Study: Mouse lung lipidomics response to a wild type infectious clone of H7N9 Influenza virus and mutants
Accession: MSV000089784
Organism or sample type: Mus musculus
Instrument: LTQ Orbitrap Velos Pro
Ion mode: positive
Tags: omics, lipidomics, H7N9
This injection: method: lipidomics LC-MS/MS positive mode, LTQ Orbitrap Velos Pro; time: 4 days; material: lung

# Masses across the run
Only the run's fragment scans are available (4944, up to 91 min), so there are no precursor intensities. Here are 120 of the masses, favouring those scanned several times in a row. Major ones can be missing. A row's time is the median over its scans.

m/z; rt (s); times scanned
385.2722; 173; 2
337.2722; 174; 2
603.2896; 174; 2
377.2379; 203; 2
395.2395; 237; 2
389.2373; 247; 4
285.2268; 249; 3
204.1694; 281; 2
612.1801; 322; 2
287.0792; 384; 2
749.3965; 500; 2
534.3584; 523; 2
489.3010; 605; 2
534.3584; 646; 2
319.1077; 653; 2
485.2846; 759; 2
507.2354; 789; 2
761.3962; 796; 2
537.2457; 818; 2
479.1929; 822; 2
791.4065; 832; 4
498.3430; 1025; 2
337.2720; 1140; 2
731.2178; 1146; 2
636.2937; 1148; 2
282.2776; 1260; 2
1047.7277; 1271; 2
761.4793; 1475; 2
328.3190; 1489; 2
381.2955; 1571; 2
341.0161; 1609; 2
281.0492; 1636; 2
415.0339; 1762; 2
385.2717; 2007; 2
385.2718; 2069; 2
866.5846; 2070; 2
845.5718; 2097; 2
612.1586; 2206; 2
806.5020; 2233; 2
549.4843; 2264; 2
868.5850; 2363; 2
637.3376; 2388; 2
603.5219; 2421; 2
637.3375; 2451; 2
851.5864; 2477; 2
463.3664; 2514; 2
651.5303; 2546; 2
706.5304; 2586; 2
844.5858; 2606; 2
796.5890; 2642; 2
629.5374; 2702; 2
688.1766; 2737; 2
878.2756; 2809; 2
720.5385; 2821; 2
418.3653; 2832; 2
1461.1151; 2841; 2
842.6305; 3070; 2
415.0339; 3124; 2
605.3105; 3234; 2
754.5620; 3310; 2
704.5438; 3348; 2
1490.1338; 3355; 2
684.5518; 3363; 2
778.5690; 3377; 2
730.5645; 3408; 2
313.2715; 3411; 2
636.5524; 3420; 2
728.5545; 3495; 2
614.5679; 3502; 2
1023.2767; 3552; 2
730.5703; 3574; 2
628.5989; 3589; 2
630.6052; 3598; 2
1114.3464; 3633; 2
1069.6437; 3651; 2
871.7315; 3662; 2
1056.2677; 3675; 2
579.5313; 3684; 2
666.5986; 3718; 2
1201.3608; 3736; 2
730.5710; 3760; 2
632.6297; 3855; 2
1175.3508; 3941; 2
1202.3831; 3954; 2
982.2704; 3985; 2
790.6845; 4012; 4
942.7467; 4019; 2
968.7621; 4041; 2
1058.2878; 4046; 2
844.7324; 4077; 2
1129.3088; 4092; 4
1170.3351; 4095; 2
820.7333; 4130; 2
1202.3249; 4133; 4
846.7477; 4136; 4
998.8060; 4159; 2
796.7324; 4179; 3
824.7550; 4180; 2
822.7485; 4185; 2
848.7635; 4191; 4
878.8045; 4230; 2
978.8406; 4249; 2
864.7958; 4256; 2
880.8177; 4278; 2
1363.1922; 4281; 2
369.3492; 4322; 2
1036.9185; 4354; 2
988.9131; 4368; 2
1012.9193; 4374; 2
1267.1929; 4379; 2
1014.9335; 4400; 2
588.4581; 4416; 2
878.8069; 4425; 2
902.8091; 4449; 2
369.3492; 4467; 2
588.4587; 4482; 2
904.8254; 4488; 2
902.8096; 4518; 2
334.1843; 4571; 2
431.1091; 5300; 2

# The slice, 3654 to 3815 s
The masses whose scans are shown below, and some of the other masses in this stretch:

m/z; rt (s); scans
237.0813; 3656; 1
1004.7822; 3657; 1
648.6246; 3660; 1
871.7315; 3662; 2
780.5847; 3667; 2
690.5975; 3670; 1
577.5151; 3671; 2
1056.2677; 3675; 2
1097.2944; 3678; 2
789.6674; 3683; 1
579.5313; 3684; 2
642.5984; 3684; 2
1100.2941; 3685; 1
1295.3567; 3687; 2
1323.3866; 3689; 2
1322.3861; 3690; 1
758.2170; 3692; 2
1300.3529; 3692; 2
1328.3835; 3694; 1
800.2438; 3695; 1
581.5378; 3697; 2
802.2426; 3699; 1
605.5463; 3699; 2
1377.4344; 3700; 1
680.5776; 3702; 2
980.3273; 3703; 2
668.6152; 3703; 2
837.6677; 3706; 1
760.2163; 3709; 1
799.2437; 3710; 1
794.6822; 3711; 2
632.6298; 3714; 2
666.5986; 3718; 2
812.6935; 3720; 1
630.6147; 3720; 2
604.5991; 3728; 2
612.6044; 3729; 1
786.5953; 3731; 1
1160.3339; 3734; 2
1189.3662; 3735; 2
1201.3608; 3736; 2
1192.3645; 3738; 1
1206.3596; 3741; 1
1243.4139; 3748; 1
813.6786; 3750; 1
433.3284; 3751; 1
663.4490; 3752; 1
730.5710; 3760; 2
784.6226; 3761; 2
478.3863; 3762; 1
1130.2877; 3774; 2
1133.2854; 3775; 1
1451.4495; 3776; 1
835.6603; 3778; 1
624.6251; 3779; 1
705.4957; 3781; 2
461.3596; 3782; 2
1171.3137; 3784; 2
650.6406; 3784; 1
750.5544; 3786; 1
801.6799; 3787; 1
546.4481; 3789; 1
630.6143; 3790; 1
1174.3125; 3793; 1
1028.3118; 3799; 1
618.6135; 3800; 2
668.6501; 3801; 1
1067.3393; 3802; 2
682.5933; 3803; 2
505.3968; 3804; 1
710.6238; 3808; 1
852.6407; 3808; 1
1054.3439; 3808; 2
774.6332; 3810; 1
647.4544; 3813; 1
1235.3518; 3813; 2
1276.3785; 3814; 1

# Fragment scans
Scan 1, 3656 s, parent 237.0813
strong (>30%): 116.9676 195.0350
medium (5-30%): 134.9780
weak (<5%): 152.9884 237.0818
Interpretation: Reads as inorganic or metal-containing ion.

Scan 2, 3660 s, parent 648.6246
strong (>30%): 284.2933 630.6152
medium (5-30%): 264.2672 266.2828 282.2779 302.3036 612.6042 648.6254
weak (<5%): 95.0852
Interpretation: C42H82NO3+; most likely C42H81NO3 as [M+H]+. No structure assigned.
Peak formulas, by exact mass: m/z 648.6254 C42H82NO3+ (precursor); m/z 630.6152 C42H80NO2+ (loss of H2O); m/z 612.6042 C42H78NO+ (loss of 2 H2O); m/z 302.3036 C18H40NO2+; m/z 284.2933 C18H38NO+; m/z 282.2779 C18H36NO+; m/z 266.2828 C18H36N+; m/z 264.2672 C18H34N+

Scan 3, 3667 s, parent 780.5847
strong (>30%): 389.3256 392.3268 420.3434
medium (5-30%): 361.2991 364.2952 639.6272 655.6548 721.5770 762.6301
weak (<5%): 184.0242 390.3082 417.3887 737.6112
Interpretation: Best ion formula, uncertain: C45H83NO7P+.

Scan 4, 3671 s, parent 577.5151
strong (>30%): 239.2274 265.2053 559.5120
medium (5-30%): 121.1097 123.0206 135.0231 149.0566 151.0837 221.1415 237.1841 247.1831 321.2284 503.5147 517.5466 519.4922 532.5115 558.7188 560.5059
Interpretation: Best ion formula, uncertain: C37H69O4+.

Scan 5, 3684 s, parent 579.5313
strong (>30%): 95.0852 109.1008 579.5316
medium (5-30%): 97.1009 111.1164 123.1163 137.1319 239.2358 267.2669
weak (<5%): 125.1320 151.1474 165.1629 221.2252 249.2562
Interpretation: Ion formula C37H71O4+; adduct and structure open. Likely class: Glycerolipids.
Peak formulas, by exact mass: m/z 579.5316 C37H71O4+ (precursor); m/z 267.2669 C18H35O+; m/z 249.2562 C18H33+; m/z 239.2358 C16H31O+; m/z 221.2252 C16H29+; m/z 165.1629 C12H21+; m/z 151.1474 C11H19+; m/z 137.1319 C10H17+; m/z 125.1320 C9H17+; m/z 123.1163 C9H15+; m/z 111.1164 C8H15+; m/z 109.1008 C8H13+; m/z 97.1009 C7H13+; m/z 95.0852 C7H11+

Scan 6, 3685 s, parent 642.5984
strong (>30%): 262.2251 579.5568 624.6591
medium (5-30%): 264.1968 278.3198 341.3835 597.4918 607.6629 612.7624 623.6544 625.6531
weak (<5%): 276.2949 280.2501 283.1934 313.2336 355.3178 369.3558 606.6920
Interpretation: Best ion formula, uncertain: C39H80NO5+. Much of the strong signal is not assigned to this ion.

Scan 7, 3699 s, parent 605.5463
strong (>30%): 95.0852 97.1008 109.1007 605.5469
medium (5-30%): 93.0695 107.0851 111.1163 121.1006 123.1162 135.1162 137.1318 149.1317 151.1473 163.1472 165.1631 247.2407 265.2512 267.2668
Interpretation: C39H73O4+; most likely C39H74O5 as [M+H-H2O]+. No structure assigned. Likely class: Glycerolipids.
Peak formulas, by exact mass: m/z 605.5469 C39H73O4+ (precursor); m/z 267.2668 C18H35O+; m/z 265.2512 C18H33O+; m/z 247.2407 C18H31+; m/z 165.1631 C12H21+; m/z 163.1472 C12H19+; m/z 151.1473 C11H19+; m/z 149.1317 C11H17+; m/z 137.1318 C10H17+; m/z 135.1162 C10H15+; m/z 123.1162 C9H15+; m/z 121.1006 C9H13+; m/z 111.1163 C8H15+; m/z 109.1007 C8H13+; m/z 107.0851 C8H11+; m/z 97.1008 C7H13+; m/z 95.0852 C7H11+; m/z 93.0695 C7H9+

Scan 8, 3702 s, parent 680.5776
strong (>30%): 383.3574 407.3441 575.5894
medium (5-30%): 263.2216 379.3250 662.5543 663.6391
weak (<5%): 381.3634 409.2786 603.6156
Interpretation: Best ion formula, uncertain: C41H78NO6+.

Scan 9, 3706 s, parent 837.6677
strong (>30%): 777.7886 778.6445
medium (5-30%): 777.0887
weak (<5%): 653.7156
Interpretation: Best ion formula, uncertain: C47H93N2NaO6P+. The selected precursor is its M+2 isotope peak.

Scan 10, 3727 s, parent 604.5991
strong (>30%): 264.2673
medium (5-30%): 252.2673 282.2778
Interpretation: Lipid: Cer 18:1;O2/22:0 (C40H79NO3, [M+H-H2O]+).
Peak formulas, by exact mass: m/z 282.2778 C18H36NO+; m/z 264.2673 C18H34N+; m/z 252.2673 C17H34N+

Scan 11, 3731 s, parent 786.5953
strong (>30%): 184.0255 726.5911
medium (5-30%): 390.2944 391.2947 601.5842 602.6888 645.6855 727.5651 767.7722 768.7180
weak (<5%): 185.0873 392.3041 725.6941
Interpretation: Best ion formula, uncertain: C44H85NO8P+.

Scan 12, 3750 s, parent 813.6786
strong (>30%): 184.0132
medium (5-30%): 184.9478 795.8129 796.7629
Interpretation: Likely the lipid SM 42:2;O2 (C47H93N2O6P, [M+H]+). Another ion of the same compound would help confirm this.

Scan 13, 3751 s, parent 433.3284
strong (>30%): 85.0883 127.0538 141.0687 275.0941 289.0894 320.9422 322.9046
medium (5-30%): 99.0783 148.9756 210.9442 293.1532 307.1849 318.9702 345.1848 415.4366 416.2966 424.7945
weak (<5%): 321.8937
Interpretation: Fragments with one fitting formula: 141.0687 C11H9+, 127.0538 C10H7+. Formula: undetermined. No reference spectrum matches.

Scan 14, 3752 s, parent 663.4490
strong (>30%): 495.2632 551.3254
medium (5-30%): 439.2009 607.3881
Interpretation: Likely Tris(2,4-di-tert-butylphenyl)phosphate, CC(C)(C)c1ccc(OP(=O)(Oc2ccc(C(C)(C)C)cc2C(C)(C)C)Oc2ccc(C(C)(C)C)cc2C(C)(C)C)c(C(C)(C)C)c1 (C42H63O4P, [M+H]+). Likely class: Organic phosphoric acids and derivatives.
Structure candidates for C42H63O4P [M+H]+, most likely first: Tris(2,4-di-tert-butylphenyl)phosphate, CC(C)(C)c1ccc(OP(=O)(Oc2ccc(C(C)(C)C)cc2C(C)(C)C)Oc2ccc(C(C)(C)C)cc2C(C)(C)C)c(C(C)(C)C)c1 (80%); tris(3,5-ditert-butylphenyl) phosphate, CC(C)(C)c1cc(OP(=O)(Oc2cc(C(C)(C)C)cc(C(C)(C)C)c2)Oc2cc(C(C)(C)C)cc(C(C)(C)C)c2)cc(C(C)(C)C)c1 (4%); none of these (16%)
Peak formulas, by exact mass: m/z 607.3881 C38H56O4P+ (loss of C4H8); m/z 551.3254 C34H48O4P+; m/z 495.2632 C30H40O4P+; m/z 439.2009 C26H32O4P+

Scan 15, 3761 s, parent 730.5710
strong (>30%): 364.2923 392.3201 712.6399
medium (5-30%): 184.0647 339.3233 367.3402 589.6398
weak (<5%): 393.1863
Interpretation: Ion formula C41H81NO7P+; adduct and structure open. A better scan would help confirm this.

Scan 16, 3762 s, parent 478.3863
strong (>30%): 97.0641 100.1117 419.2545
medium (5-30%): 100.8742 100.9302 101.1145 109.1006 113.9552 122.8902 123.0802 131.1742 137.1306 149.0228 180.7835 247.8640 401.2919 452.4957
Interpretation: Best ion formula, uncertain: C29H52NO4+.

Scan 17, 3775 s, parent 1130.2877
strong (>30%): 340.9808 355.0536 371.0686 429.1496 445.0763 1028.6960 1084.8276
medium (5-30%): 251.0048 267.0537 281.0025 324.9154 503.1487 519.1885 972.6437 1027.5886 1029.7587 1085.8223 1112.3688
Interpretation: Reads as siloxane background ion. A better scan would help confirm this.

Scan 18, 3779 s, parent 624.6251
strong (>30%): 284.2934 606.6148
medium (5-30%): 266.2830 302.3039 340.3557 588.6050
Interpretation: C40H82NO3+; most likely C40H81NO3 as [M+H]+. No structure assigned. Likely class: Sphingolipids.
Peak formulas, by exact mass: m/z 606.6148 C40H80NO2+ (loss of H2O); m/z 588.6050 C40H78NO+ (loss of 2 H2O); m/z 340.3557 C22H46NO+; m/z 302.3039 C18H40NO2+; m/z 284.2934 C18H38NO+; m/z 266.2830 C18H36N+

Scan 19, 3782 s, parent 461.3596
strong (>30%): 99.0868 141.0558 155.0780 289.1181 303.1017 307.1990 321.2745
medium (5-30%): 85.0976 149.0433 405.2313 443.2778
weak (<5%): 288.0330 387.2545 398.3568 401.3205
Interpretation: Ion formula C29H49O4+; adduct and structure open. A better scan would help confirm this. Much of the strong signal is not assigned to this ion.

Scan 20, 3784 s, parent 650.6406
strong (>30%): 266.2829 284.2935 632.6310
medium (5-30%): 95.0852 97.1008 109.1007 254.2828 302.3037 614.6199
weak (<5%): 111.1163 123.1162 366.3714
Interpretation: C42H84NO3+; most likely C42H83NO3 as [M+H]+. No structure assigned. Likely class: Sphingolipids.
Peak formulas, by exact mass: m/z 632.6310 C42H82NO2+ (loss of H2O); m/z 614.6199 C42H80NO+ (loss of 2 H2O); m/z 302.3037 C18H40NO2+; m/z 284.2935 C18H38NO+; m/z 266.2829 C18H36N+; m/z 254.2828 C17H36N+; m/z 123.1162 C9H15+; m/z 109.1007 C8H13+; m/z 97.1008 C7H13+; m/z 95.0852 C7H11+

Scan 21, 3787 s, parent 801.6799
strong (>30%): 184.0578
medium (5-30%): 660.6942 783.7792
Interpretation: Best ion formula, uncertain: C46H94N2O6P+. A better scan would help confirm this. Much of the strong signal is not assigned to this ion.

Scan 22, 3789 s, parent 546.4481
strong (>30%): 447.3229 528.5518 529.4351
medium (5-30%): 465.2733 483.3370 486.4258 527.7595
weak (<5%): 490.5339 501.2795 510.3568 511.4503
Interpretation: Best ion formula, uncertain: C34H60NO4+. A better scan would help confirm this. Much of the strong signal is not assigned to this ion.

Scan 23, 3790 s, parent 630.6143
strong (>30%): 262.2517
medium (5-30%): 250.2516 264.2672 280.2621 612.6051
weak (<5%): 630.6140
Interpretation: A weak lead: Cer 42:2;O2, C42H81NO3, [M+H-H2O]+.
Peak formulas, by exact mass: m/z 630.6140 C42H80NO2+ (precursor); m/z 612.6051 C42H78NO+ (loss of H2O); m/z 280.2621 C18H34NO+; m/z 264.2672 C18H34N+; m/z 262.2517 C18H32N+; m/z 250.2516 C17H32N+

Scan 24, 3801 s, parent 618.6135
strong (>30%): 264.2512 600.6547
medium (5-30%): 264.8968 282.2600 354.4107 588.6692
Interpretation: Ion formula C41H80NO2+; adduct and structure open. A better scan would help confirm this. Much of the strong signal is not assigned to this ion.

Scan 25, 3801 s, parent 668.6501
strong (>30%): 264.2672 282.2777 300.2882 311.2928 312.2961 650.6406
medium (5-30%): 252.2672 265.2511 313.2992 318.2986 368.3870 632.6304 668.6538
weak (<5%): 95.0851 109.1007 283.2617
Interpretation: C42H86NO4+; most likely C42H85NO4 as [M+H]+. No structure assigned. Likely class: Sphingolipids.
Peak formulas, by exact mass: m/z 668.6538 C42H86NO4+ (precursor); m/z 650.6406 C42H84NO3+ (loss of H2O); m/z 632.6304 C42H82NO2+ (loss of 2 H2O); m/z 368.3870 C24H50NO+; m/z 318.2986 C18H40NO3+; m/z 311.2928 C20H39O2+; m/z 300.2882 C18H38NO2+; m/z 282.2777 C18H36NO+; m/z 265.2511 C18H33O+; m/z 264.2672 C18H34N+; m/z 252.2672 C17H34N+; m/z 95.0851 C7H11+

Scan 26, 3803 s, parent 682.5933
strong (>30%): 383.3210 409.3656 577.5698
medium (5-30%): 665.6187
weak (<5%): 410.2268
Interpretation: Ion formula C41H80NO6+; adduct and structure open. A better scan would help confirm this.

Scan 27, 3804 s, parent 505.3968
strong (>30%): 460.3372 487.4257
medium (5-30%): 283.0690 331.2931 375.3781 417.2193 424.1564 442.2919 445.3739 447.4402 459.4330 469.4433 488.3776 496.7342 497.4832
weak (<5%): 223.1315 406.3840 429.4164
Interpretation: Reads as siloxane background ion. A better scan would help confirm this.

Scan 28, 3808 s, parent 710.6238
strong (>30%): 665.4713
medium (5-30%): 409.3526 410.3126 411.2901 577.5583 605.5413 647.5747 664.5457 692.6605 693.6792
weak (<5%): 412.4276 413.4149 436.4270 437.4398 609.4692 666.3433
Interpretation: Best ion formula, uncertain: C43H84NO6+. A better scan would help confirm this. Much of the strong signal is not assigned to this ion.

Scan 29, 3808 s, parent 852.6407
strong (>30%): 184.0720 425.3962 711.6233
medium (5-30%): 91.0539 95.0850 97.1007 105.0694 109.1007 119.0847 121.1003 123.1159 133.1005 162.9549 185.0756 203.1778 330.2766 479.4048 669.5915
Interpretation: Ion formula C49H91NO8P+; adduct and structure open. Likely class: Glycerophospholipids.
Peak formulas, by exact mass: m/z 711.6233 C47H83O4+; m/z 425.3962 C27H53O3+; m/z 330.2766 C22H36NO+; m/z 203.1778 C15H23+; m/z 184.0720 C5H15NO4P+; m/z 133.1005 C10H13+; m/z 123.1159 C9H15+; m/z 121.1003 C9H13+; m/z 119.0847 C9H11+; m/z 109.1007 C8H13+; m/z 105.0694 C8H9+; m/z 97.1007 C7H13+; m/z 95.0850 C7H11+; m/z 91.0539 C7H7+

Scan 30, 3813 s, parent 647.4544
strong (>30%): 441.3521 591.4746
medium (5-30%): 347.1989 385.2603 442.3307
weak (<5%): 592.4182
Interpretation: Ion formula C42H64O3P+; adduct and structure open. A better scan would help confirm this.

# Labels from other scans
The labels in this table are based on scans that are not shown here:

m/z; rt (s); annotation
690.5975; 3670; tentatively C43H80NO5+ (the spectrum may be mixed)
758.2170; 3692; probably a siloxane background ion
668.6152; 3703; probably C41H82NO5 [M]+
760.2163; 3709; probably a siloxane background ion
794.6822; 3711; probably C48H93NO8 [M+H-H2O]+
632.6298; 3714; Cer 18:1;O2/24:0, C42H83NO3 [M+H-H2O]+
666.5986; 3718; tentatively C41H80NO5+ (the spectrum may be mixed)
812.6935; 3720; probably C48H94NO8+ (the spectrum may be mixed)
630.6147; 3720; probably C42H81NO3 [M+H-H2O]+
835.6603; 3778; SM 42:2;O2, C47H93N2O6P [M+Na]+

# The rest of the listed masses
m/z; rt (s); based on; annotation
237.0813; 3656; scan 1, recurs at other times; probably an inorganic or metal-containing ion (perhaps background, or a peak's tail)
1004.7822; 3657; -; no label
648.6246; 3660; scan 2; probably C42H81NO3 [M+H]+
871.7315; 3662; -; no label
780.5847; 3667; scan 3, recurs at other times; tentatively C45H83NO7P+ (perhaps background, or a peak's tail)
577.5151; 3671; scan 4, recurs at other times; tentatively C37H69O4+ (perhaps background, or a peak's tail)
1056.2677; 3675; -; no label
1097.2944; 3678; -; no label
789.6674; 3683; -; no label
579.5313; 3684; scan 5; C37H71O4+
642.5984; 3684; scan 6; tentatively C39H80NO5+ (the spectrum may be mixed)
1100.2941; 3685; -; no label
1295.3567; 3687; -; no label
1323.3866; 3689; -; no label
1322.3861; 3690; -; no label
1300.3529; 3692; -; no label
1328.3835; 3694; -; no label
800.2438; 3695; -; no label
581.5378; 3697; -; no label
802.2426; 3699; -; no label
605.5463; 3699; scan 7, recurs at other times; probably C39H74O5 [M+H-H2O]+ (perhaps background, or a peak's tail)
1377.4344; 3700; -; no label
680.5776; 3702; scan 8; tentatively C41H78NO6+
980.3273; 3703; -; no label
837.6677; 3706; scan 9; perhaps an isotope peak of C47H93N2NaO6P+
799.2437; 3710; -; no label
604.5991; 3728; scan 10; Cer 18:1;O2/22:0, C40H79NO3 [M+H-H2O]+
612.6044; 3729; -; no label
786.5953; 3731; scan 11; tentatively C44H85NO8P+
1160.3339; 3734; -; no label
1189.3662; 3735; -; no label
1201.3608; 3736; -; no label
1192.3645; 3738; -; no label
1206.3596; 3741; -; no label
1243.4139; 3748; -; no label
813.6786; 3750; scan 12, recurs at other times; likely SM 42:2;O2, C47H93N2O6P [M+H]+ (perhaps background, or a peak's tail)
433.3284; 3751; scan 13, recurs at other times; no label (perhaps background, or a peak's tail)
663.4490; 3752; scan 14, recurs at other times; likely Tris(2,4-di-tert-butylphenyl)phosphate, C42H63O4P [M+H]+, usually a lab contaminant (perhaps background, or a peak's tail)
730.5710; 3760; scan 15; probably C41H81NO7P+
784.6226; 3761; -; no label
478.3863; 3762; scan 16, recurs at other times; tentatively C29H52NO4+ (perhaps background, or a peak's tail)
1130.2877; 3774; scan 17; probably a siloxane background ion
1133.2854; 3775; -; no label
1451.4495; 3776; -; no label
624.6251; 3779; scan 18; probably C40H81NO3 [M+H]+
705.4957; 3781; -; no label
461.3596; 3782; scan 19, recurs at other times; probably C29H49O4+ (the spectrum may be mixed) (perhaps background, or a peak's tail)
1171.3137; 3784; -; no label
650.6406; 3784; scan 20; probably C42H83NO3 [M+H]+
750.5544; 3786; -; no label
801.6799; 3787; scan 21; tentatively C46H94N2O6P+ (the spectrum may be mixed)
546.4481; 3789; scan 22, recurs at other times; tentatively C34H60NO4+ (the spectrum may be mixed) (perhaps background, or a peak's tail)
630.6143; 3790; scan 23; tentatively Cer 42:2;O2, C42H81NO3 [M+H-H2O]+
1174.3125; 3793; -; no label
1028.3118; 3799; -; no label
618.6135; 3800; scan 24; probably C41H80NO2+ (the spectrum may be mixed)
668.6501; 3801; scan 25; probably C42H85NO4 [M+H]+
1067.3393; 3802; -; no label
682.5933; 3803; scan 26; probably C41H80NO6+
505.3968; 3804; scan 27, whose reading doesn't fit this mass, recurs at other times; no label (perhaps background, or a peak's tail)
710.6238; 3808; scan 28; tentatively C43H84NO6+ (the spectrum may be mixed)
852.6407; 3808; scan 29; C49H91NO8P+
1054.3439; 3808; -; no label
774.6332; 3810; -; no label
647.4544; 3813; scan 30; probably C42H64O3P+
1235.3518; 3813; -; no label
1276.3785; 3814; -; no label